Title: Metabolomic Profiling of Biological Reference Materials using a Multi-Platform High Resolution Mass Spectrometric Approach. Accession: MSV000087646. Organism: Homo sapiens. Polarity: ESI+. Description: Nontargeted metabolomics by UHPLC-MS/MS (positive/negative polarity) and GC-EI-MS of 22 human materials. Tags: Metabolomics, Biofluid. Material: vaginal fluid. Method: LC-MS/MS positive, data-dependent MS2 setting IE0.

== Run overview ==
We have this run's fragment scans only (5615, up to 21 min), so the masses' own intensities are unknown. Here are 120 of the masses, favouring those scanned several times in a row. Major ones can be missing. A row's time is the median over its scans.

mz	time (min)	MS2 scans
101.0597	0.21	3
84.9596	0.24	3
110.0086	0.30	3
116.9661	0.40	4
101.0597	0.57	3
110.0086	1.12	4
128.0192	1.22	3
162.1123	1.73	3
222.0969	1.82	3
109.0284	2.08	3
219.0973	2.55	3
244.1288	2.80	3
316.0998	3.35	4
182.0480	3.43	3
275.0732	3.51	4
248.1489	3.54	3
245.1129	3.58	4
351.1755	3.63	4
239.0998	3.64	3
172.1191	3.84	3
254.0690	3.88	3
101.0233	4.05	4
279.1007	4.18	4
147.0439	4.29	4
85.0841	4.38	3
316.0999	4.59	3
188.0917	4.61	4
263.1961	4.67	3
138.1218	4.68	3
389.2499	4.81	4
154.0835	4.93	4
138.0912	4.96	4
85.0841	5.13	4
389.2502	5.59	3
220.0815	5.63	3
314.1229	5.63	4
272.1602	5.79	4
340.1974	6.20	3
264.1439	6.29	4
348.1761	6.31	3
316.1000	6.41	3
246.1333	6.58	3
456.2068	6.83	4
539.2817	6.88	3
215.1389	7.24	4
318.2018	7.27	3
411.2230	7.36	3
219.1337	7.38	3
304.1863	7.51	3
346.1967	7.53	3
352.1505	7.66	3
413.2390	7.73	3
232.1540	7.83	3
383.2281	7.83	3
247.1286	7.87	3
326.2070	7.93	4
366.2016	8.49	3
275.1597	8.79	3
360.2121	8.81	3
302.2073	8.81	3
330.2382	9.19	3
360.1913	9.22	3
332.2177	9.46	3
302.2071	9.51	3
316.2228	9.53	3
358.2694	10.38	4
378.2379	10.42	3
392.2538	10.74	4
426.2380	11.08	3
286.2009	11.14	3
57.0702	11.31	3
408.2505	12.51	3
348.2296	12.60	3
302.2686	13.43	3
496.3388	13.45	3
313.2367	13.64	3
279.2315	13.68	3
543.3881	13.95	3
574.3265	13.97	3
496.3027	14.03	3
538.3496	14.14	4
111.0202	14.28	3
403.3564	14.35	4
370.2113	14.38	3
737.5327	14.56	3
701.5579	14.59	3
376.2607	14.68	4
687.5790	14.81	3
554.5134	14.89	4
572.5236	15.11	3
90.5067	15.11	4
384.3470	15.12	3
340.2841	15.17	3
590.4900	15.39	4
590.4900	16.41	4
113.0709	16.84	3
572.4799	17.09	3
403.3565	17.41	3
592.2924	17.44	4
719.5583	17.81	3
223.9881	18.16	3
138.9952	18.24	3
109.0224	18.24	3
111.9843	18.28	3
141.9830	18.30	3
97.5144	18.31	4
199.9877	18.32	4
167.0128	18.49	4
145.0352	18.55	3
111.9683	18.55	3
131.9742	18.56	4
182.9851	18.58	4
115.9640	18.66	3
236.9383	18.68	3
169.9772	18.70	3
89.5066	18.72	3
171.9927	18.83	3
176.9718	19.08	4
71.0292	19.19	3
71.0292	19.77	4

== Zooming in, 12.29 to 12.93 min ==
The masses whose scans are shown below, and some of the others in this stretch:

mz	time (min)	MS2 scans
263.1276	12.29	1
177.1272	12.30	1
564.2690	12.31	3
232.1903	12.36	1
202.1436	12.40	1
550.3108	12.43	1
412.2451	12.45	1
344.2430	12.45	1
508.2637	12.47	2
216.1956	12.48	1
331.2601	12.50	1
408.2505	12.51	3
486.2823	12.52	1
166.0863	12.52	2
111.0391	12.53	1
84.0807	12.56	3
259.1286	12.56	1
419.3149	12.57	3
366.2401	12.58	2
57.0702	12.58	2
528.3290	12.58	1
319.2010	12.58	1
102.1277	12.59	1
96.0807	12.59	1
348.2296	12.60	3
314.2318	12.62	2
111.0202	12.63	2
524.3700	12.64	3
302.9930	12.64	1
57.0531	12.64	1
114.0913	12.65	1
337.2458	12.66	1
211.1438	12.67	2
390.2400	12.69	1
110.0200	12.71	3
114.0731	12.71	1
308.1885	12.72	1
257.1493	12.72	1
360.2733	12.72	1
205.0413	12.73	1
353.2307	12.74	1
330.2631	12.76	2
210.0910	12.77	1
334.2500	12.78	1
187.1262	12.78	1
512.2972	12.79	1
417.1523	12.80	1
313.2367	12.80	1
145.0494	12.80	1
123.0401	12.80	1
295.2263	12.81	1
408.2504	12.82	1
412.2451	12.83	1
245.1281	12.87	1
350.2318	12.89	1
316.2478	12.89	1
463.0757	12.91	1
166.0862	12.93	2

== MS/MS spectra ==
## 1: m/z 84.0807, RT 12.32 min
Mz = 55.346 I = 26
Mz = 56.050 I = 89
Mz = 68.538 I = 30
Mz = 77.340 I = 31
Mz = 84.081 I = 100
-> C5H10N+; most likely C5H9N as [M+H]+. No structure assigned. A better scan would help confirm this. Confidence 0.91.
Assigned peaks: 56.050 C3H6N+ loss of C2H4 | 84.081 C5H10N+ (precursor)
Candidates for C5H9N [M+H]+, with the chance of each: 0.29 Pentanenitrile, CCCCC#N | 0.05 2-Methylbutyronitrile, CCC(C)C#N | 0.03 1-methyl-1-azaspiro[2.2]pentane, CN1CC12CC2 | 0.63 other

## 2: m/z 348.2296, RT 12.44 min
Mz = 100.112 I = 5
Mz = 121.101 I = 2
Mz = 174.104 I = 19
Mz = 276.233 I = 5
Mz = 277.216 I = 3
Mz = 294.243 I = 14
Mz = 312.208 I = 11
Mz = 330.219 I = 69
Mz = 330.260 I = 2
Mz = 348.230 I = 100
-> Losses from the precursor: H2O to 330.219, 2 H2O to 312.208. By mass alone: 100.112 C6H14N+. Ranked ion formulas (unconfirmed): C18H35ClNO3+, score 0.21; C19H35KNO2+, score 0.10. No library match.

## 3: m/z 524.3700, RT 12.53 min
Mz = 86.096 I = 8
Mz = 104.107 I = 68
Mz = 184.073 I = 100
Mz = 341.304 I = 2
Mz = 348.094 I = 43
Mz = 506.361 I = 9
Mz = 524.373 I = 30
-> Fragments are those of a lysophosphatidylcholine. Mass fits LPC 18:0, C26H54NO7P, as [M+H]+.
Assigned peaks: 86.096 C5H12N+ | 104.107 C5H14NO+ | 184.073 C5H15NO4P+ | 506.361 C26H53NO6P+ loss of H2O | 524.373 C26H55NO7P+ (precursor)

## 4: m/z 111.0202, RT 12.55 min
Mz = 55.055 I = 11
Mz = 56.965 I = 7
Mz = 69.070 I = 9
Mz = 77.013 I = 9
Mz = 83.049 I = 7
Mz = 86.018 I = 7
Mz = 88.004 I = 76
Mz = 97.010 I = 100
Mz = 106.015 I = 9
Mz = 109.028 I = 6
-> No formula scored well. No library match.

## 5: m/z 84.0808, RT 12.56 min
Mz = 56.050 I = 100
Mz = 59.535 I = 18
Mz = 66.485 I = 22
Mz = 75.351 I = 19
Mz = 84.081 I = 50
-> C5H10N+; most likely C5H9N as [M+H]+. No structure assigned. A better scan would help confirm this. Confidence 0.89.
Assigned peaks: 56.050 C3H6N+ loss of C2H4 | 84.081 C5H10N+ (precursor)
Candidates for C5H9N [M+H]+, with the chance of each: 0.13 2-Methylbutyronitrile, CCC(C)C#N | 0.03 1-methyl-1-azaspiro[2.2]pentane, CN1CC12CC2 | 0.03 N-ethylcyclopropen-1-amine, CCNC1=CC1 | 0.81 other

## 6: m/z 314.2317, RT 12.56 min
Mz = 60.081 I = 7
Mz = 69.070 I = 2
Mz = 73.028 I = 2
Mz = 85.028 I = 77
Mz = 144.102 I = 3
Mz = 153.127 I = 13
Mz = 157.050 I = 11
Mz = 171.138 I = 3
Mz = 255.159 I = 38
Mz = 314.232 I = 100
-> [M]+ of CAR 10:1, C17H32NO4; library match, given at the level the spectrum supports.
Assigned peaks: 60.081 C3H10N+ | 85.028 C4H5O2+ | 153.127 C10H17O+ loss of C7H15NO3 | 255.159 C14H23O4+ loss of C3H9N | 314.232 C17H32NO4+ (precursor)

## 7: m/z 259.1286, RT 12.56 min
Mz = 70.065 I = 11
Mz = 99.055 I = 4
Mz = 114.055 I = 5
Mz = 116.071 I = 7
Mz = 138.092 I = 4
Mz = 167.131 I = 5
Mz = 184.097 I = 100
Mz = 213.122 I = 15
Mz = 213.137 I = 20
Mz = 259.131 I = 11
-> C11H19N2O5+; most likely C11H18N2O5 as [M+H]+. No structure assigned. Confidence 0.75.
Assigned peaks: 70.065 C4H8N+ loss of C7H11NO5 | 99.055 C4H7N2O+ loss of C7H12O4 | 114.055 C5H8NO2+ loss of C6H11NO3 | 116.071 C5H10NO2+ loss of C6H9NO3 | 138.092 C8H12NO+ loss of C3H7NO4 | 184.097 C9H14NO3+ loss of C2H5NO2 | 259.131 C11H19N2O5+ (precursor)

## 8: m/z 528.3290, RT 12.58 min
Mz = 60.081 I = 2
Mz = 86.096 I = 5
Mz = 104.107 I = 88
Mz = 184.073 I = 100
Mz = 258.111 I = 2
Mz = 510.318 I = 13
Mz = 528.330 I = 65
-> A weak lead: LPC 16:0;O2, C24H50NO9P, [M+H]+. Confidence 0.87.
Assigned peaks: 86.096 C5H12N+ | 104.107 C5H14NO+ | 184.073 C5H15NO4P+ | 510.318 C24H49NO8P+ loss of H2O | 528.330 C24H51NO9P+ (precursor)

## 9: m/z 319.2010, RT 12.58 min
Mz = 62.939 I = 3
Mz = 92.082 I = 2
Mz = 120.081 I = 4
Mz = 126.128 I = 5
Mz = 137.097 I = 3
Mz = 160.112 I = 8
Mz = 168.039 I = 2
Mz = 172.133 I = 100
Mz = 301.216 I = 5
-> Ranked ion formulas (unconfirmed): C18H27N2O3+, score 0.80. Top candidate: [M+H]+ of C18H26N2O3. If C18H27N2O3+: assigned product ions: 172.133 C9H18NO2+, 160.112 C11H14N+, 126.128 C8H16N+. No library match.

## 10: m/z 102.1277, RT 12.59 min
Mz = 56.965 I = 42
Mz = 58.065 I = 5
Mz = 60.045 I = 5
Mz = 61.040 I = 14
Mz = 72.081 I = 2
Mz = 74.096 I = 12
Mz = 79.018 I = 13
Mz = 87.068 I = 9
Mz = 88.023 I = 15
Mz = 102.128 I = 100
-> Ion formula probably C6H16N+.

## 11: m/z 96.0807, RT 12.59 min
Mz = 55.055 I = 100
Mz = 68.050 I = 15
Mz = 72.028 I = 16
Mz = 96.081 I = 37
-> Ion formula C6H10N+; adduct and structure open. Confidence 0.99.
Assigned peaks: 55.055 C4H7+ loss of C2H3N | 68.050 C4H6N+ loss of C2H4 | 96.081 C6H10N+ (precursor)

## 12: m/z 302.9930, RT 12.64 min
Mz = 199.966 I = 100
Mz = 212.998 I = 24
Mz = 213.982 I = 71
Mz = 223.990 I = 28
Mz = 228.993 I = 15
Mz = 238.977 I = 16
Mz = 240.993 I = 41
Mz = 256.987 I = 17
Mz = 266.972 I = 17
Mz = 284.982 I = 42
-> C11H9Cl2N2O4+; most likely C11H8Cl2N2O4 as [M+H]+. No structure assigned. Confidence 0.80.
Assigned peaks: 199.966 C8H4Cl2NO+ loss of C3H5NO3 | 212.998 C9H7Cl2N2+ loss of C2H2O4 | 213.982 C9H6Cl2NO+ loss of C2H3NO3 | 223.990 C10H6Cl2N2+• | 228.993 C9H7Cl2N2O+ loss of C2H2O3 | 238.977 C10H5Cl2N2O+ loss of CH2O2 + H2O | 240.993 C10H7Cl2N2O+ loss of CH2O3 | 256.987 C10H7Cl2N2O2+ loss of CH2O2 | 266.972 C11H5Cl2N2O2+ loss of 2 H2O | 284.982 C11H7Cl2N2O3+ loss of H2O

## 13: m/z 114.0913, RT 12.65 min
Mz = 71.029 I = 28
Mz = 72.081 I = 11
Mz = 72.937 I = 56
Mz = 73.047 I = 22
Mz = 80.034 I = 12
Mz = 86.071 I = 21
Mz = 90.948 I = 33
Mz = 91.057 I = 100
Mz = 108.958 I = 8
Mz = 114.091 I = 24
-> Ion formula C6H12NO+; adduct and structure open. Another ion of the same compound would help confirm this.

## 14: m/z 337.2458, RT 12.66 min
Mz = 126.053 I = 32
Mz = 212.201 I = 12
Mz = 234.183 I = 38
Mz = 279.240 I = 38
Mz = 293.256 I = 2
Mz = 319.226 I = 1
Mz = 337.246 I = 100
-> [M+Na]+ of C17H34N2O3, probably 2-[3-(decanoylamino)propyl-dimethylazaniumyl]acetate, CCCCCCCCCC(=O)NCCC[N+](C)(C)CC(=O)[O-]. Confidence 0.72.
Assigned peaks: 126.053 C4H9NNaO2+ | 212.201 C13H26NO+ loss of C4H8NNaO2 | 234.183 C13H25NNaO+ loss of C4H9NO2 | 279.240 C15H32N2NaO+ loss of C2H2O2 | 293.256 C16H34N2NaO+ loss of CO2 | 337.246 C17H34N2NaO3+ (precursor)
Candidates for C17H34N2O3 [M+Na]+, with the chance of each: 0.72 2-[3-(decanoylamino)propyl-dimethylazaniumyl]acetate, CCCCCCCCCC(=O)NCCC[N+](C)(C)CC(=O)[O-] | 0.28 other

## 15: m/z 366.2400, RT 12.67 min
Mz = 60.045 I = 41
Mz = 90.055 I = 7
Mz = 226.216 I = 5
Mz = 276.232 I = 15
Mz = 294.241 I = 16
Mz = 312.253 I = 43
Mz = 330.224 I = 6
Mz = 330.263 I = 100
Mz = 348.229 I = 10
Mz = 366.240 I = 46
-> Losses from the precursor: HCl to 330.263. By mass alone: 90.055 C3H8NO2+, 60.045 C2H6NO+. No formula scored well. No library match.

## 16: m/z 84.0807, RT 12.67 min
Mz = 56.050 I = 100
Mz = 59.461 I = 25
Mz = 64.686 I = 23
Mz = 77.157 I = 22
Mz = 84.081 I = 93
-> C5H10N+; most likely C5H9N as [M+H]+. No structure assigned. A better scan would help confirm this. Confidence 0.82.
Assigned peaks: 56.050 C3H6N+ loss of C2H4 | 84.081 C5H10N+ (precursor)

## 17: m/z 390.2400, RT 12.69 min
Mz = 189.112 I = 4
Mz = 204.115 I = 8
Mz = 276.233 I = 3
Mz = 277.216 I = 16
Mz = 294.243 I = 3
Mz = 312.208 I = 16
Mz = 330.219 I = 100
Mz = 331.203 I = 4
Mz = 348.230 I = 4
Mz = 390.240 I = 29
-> Losses from the precursor: C2H4O2 to 330.219. Ranked ion formulas (unconfirmed): C19H37NO5P+, score 0.53. Top candidate: [M+H]+ of C19H36NO5P. If C19H37NO5P+: fragment formulas: 348.230 C17H35NO4P+, 330.219 C17H33NO3P+, 277.216 C18H29O2+. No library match.

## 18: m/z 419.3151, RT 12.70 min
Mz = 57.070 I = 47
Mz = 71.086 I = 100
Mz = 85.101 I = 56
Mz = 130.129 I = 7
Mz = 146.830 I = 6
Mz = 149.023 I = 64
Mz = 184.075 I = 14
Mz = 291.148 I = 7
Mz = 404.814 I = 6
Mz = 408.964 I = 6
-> C26H43O4+; most likely C26H42O4 as [M+H]+. No structure assigned. Confidence 0.96. Likely class: Benzene and substituted derivatives.
Assigned peaks: 57.070 C4H9+ | 71.086 C5H11+ | 85.101 C6H13+ | 149.023 C8H5O3+

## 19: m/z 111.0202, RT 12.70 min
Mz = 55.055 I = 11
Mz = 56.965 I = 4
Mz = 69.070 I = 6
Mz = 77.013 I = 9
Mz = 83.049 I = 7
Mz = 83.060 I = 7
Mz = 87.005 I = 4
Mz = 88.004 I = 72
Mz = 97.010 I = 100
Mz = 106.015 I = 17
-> No formula scored well. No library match.

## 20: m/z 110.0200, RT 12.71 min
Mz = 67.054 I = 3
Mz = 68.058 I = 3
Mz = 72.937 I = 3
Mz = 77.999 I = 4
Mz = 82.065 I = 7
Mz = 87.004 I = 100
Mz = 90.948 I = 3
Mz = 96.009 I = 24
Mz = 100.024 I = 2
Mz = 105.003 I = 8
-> Reads as inorganic or metal-containing ion. Confidence 0.92.

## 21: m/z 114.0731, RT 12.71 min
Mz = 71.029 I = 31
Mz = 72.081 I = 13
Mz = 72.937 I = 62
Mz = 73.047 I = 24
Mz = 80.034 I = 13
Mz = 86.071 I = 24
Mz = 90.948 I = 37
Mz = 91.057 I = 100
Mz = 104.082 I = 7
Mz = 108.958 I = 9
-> No formula scored well. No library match.

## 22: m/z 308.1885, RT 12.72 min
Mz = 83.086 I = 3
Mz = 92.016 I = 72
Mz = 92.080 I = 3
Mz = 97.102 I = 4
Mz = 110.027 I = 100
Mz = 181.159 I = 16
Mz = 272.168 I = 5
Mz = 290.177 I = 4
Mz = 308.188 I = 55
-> Ion formula probably C14H30NO4S+. Confidence 0.68.
Assigned peaks: 92.016 C2H6NOS+ | 110.027 C2H8NO2S+ loss of C12H22O2 | 181.159 C12H21O+ | 272.168 C14H26NO2S+ loss of 2 H2O | 308.188 C14H30NO4S+ (precursor)

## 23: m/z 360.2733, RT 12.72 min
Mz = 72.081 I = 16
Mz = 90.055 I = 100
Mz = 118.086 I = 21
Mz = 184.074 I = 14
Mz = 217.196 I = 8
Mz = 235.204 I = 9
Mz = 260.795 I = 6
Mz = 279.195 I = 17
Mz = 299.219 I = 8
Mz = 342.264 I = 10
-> Formula C19H37NO5 ([M+H]+), rings plus double bonds: 2. No structure assigned.
Assigned peaks: 72.081 C4H10N+ | 90.055 C3H8NO2+ | 118.086 C5H12NO2+ | 217.196 C16H25+ | 279.195 C17H27O3+ | 342.264 C19H36NO4+ loss of H2O

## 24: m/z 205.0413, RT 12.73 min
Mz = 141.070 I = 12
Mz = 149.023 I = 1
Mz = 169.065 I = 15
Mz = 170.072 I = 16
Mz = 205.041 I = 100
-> Ion formula C12H10ClO+; adduct and structure open. Confidence 1.00.
Assigned peaks: 141.070 C11H9+ loss of CHClO | 169.065 C12H9O+ loss of HCl | 170.072 C12H10O+• | 205.041 C12H10ClO+ (precursor)

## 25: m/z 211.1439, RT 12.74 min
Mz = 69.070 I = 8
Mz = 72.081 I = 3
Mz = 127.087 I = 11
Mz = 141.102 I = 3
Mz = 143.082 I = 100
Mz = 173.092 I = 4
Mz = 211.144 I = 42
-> Ion formula C11H19N2O2+; adduct and structure open. Confidence 1.00. Likely class: Azolidines.
Assigned peaks: 69.070 C5H9+ loss of C6H10N2O2 | 127.087 C6H11N2O+ loss of C5H8O | 143.082 C6H11N2O2+ loss of C5H8 | 211.144 C11H19N2O2+ (precursor)

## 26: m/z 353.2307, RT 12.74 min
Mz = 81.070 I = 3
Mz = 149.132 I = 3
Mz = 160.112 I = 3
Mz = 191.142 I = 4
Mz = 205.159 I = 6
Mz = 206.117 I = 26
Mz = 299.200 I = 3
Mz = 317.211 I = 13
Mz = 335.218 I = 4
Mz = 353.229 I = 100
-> Losses from the precursor: 2 H2O to 317.211, 3 H2O to 299.200. By mass alone: 160.112 C11H14N+, 81.070 C6H9+. No formula scored well. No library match.

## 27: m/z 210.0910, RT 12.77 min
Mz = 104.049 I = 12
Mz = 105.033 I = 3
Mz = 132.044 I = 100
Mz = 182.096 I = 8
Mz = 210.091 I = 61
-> C14H12NO+; most likely C14H11NO as [M+H]+. No structure assigned. Confidence 0.87.
Assigned peaks: 104.049 C7H6N+ loss of C7H6O | 132.044 C8H6NO+ loss of C6H6 | 182.096 C13H12N+ loss of CO | 210.091 C14H12NO+ (precursor)

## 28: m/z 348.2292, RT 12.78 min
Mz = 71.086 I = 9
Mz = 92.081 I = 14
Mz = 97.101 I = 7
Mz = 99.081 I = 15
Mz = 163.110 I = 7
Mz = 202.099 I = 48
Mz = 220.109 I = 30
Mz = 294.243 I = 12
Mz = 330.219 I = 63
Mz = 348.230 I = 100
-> Ion formula probably C17H35NO4P+. Confidence 0.66.
Assigned peaks: 71.086 C5H11+ | 97.101 C7H13+ | 99.081 C6H11O+ | 330.219 C17H33NO3P+ loss of H2O | 348.230 C17H35NO4P+ (precursor)

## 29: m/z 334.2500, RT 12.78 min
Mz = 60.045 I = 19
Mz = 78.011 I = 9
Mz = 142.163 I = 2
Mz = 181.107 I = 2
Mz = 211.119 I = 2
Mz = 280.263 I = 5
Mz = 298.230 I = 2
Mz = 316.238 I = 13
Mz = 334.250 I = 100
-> Losses from the precursor: 2 H2O to 298.230. By mass alone: 60.045 C2H6NO+. No formula scored well. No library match.

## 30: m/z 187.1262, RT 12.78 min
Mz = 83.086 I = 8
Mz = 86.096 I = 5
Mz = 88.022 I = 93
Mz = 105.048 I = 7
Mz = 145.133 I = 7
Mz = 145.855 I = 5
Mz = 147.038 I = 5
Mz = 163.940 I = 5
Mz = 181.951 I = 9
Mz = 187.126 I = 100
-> [M+H]+ of C9H18N2S, probably 3-cyclohexyl-1,1-dimethylthiourea, CN(C)C(=S)NC1CCCCC1. Confidence 0.73.
Assigned peaks: 83.086 C6H11+ loss of C3H8N2S | 86.096 C5H12N+ loss of C4H7NS | 88.022 C3H6NS+ loss of C6H13N | 105.048 C3H9N2S+ loss of C6H10 | 187.126 C9H19N2S+ (precursor)
Candidates for C9H18N2S [M+H]+, with the chance of each: 0.73 3-cyclohexyl-1,1-dimethylthiourea, CN(C)C(=S)NC1CCCCC1 | 0.27 other

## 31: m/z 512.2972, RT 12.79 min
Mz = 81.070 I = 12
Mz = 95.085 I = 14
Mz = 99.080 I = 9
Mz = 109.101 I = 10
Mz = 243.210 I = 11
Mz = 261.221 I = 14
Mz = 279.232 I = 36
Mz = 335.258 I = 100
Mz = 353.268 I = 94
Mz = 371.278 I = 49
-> Ion formula C23H47NO9P+; adduct and structure open. Confidence 0.91.
Assigned peaks: 81.070 C6H9+ | 95.085 C7H11+ | 99.080 C6H11O+ | 109.101 C8H13+ | 243.210 C18H27+ | 261.221 C18H29O+ | 279.232 C18H31O2+ | 335.258 C21H35O3+ | 353.268 C21H37O4+ | 371.278 C21H39O5+ loss of C2H8NO4P

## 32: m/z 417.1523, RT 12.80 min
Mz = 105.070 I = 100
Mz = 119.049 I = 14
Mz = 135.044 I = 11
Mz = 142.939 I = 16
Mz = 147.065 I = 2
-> C22H25O8+; most likely C22H24O8 as [M+H]+. No structure assigned. Confidence 0.83.
Assigned peaks: 105.070 C8H9+ | 119.049 C8H7O+ | 135.044 C8H7O2+

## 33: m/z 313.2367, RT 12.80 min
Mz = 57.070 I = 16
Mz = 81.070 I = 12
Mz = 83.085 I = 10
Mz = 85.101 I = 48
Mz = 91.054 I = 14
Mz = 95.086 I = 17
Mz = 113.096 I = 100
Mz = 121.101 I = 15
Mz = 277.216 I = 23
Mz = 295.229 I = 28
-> Ion formula C18H33O4+; adduct and structure open. Confidence 0.98.
Assigned peaks: 57.070 C4H9+ | 81.070 C6H9+ | 83.085 C6H11+ | 85.101 C6H13+ | 91.054 C7H7+ | 95.086 C7H11+ | 113.096 C7H13O+ | 121.101 C9H13+ loss of C9H20O4 | 277.216 C18H29O2+ loss of 2 H2O
Candidates for C18H32O4 [M+H]+, with the chance of each: 0.11 10,12-dioxooctadecanoic acid, CCCCCCC(=O)CC(=O)CCCCCCCCC(=O)O | 0.89 other

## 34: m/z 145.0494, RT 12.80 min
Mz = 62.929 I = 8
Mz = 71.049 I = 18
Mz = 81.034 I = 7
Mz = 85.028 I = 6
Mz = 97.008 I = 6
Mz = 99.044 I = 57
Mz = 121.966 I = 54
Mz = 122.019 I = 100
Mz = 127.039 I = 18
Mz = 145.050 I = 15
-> Ion formula C6H9O4+; adduct and structure open. Some main peaks are unassigned, so the spectrum may be mixed.

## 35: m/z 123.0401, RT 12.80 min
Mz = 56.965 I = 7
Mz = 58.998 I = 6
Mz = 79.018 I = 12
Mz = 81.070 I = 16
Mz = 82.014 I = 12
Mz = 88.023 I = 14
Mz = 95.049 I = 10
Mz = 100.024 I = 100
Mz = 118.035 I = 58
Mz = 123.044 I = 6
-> Reads as magnesium adduct ion (MgC4H7N2O+). Confidence 0.92.

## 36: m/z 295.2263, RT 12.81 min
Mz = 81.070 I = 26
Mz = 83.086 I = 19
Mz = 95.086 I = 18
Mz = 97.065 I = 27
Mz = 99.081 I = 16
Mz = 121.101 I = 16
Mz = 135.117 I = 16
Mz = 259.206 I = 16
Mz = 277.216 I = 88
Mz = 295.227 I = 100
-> Ion formula C18H31O3+; adduct and structure open. Confidence 1.00.
Assigned peaks: 81.070 C6H9+ | 83.086 C6H11+ | 95.086 C7H11+ | 97.065 C6H9O+ loss of C12H22O2 | 99.081 C6H11O+ loss of C12H20O2 | 121.101 C9H13+ loss of C9H18O3 | 135.117 C10H15+ loss of C8H16O3 | 259.206 C18H27O+ loss of 2 H2O | 277.216 C18H29O2+ loss of H2O | 295.227 C18H31O3+ (precursor)

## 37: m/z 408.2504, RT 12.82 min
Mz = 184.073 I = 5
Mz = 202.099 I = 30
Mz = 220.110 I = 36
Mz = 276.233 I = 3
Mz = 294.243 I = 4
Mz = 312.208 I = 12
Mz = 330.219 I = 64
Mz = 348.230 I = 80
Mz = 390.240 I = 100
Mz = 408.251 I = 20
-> Losses from the precursor: H2O to 390.240, C2H4O2 to 348.230. Ranked ion formulas (unconfirmed): C19H39NO6P+, score 0.78; C24H35NNaO3+, score 0.14. Top candidate: [M+H]+ of C19H38NO6P. If C19H39NO6P+: assigned ions: 390.240 C19H37NO5P+, 348.230 C17H35NO4P+, 330.219 C17H33NO3P+, 294.243 C18H32NO2+, 220.110 C9H19NO3P+, 184.073 C5H15NO4P+. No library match.

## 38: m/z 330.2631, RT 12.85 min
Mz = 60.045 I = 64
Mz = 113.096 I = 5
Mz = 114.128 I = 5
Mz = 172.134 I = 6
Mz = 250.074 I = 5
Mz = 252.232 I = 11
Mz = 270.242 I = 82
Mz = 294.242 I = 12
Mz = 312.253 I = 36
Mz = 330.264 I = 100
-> C18H36NO4+; most likely C18H35NO4 as [M+H]+. No structure assigned. Confidence 0.84.
Assigned peaks: 60.045 C2H6NO+ | 113.096 C7H13O+ | 114.128 C7H16N+ | 172.134 C9H18NO2+ loss of C9H18O2 | 252.232 C16H30NO+ loss of C2H6O3 | 270.242 C16H32NO2+ loss of C2H4O2 | 294.242 C18H32NO2+ loss of 2 H2O | 312.253 C18H34NO3+ loss of H2O | 330.264 C18H36NO4+ (precursor)

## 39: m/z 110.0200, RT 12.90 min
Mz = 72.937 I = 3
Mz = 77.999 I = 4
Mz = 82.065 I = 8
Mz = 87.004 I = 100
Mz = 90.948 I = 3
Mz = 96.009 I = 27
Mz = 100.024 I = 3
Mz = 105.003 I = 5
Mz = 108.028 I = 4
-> Reads as inorganic or metal-containing ion. Confidence 0.92.

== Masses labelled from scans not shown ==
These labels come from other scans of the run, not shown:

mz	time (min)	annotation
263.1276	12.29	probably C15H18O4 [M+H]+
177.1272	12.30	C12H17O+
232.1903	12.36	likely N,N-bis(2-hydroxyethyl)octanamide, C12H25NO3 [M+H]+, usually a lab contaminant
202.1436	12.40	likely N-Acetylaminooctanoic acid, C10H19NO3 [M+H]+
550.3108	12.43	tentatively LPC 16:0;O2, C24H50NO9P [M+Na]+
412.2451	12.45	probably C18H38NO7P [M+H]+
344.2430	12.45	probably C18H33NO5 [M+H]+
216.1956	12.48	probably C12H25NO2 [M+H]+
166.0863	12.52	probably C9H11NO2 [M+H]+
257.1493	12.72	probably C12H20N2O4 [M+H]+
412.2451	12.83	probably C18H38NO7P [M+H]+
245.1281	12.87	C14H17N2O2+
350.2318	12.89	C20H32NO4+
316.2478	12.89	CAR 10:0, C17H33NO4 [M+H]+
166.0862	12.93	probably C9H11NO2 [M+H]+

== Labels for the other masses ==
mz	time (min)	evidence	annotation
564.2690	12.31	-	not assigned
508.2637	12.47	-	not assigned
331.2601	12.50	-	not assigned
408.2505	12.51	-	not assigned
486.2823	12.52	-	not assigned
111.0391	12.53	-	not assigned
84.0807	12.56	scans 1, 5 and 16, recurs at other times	probably C5H9N [M+H]+ (perhaps background, or a peak's tail)
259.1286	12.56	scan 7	probably C11H18N2O5 [M+H]+
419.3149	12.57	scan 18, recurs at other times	probably C26H42O4 [M+H]+ (perhaps background, or a peak's tail)
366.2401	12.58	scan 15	not assigned
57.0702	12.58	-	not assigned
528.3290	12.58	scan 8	tentatively LPC 16:0;O2, C24H50NO9P [M+H]+
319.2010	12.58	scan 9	not assigned
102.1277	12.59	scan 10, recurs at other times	tentatively C6H16N+ (perhaps background, or a peak's tail)
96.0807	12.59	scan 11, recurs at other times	C6H10N+ (perhaps background, or a peak's tail)
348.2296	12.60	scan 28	tentatively C17H35NO4P+
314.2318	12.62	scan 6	putatively CAR 10:1, C17H32NO4 [M]+
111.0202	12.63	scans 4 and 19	not assigned
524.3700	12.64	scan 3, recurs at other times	LPC 18:0, C26H54NO7P [M+H]+ (perhaps background, or a peak's tail)
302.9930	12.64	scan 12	probably C11H8Cl2N2O4 [M+H]+
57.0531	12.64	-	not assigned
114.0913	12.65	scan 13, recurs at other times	probably C6H12NO+ (perhaps background, or a peak's tail)
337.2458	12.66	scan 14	likely 2-[3-(decanoylamino)propyl-dimethylazaniumyl]acetate, C17H34N2O3 [M+Na]+, usually a lab contaminant
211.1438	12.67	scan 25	C11H19N2O2+
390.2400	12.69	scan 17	not assigned
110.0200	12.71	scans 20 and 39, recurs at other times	probably an inorganic or metal-containing ion (perhaps background, or a peak's tail)
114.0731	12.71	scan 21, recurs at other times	not assigned (perhaps background, or a peak's tail)
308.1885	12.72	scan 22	tentatively C14H30NO4S+
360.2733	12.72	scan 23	probably C19H37NO5 [M+H]+
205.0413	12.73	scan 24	C12H10ClO+
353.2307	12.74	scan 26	not assigned
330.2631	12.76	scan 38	probably C18H35NO4 [M+H]+
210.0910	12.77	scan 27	probably C14H11NO [M+H]+
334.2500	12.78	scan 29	not assigned
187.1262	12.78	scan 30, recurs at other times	likely 3-cyclohexyl-1,1-dimethylthiourea, C9H18N2S [M+H]+ (perhaps background, or a peak's tail)
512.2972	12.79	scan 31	C23H47NO9P+
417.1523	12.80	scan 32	probably C22H24O8 [M+H]+
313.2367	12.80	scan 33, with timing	probably [M+H-NH3]+ of the molecule that gives 330.2631 (C18H35NO4)
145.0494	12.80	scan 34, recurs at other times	probably C6H9O4+ (the spectrum may be mixed) (perhaps background, or a peak's tail)
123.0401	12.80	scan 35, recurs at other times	probably a magnesium adduct ion (perhaps background, or a peak's tail)
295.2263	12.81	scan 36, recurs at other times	C18H31O3+ (perhaps background, or a peak's tail)
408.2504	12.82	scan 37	not assigned
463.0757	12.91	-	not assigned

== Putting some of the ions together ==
- At 12.76 min, 2 masses probably come from one molecule, C18H35NO4: 330.2631 [M+H]+ and 313.2367 [M+H-NH3]+.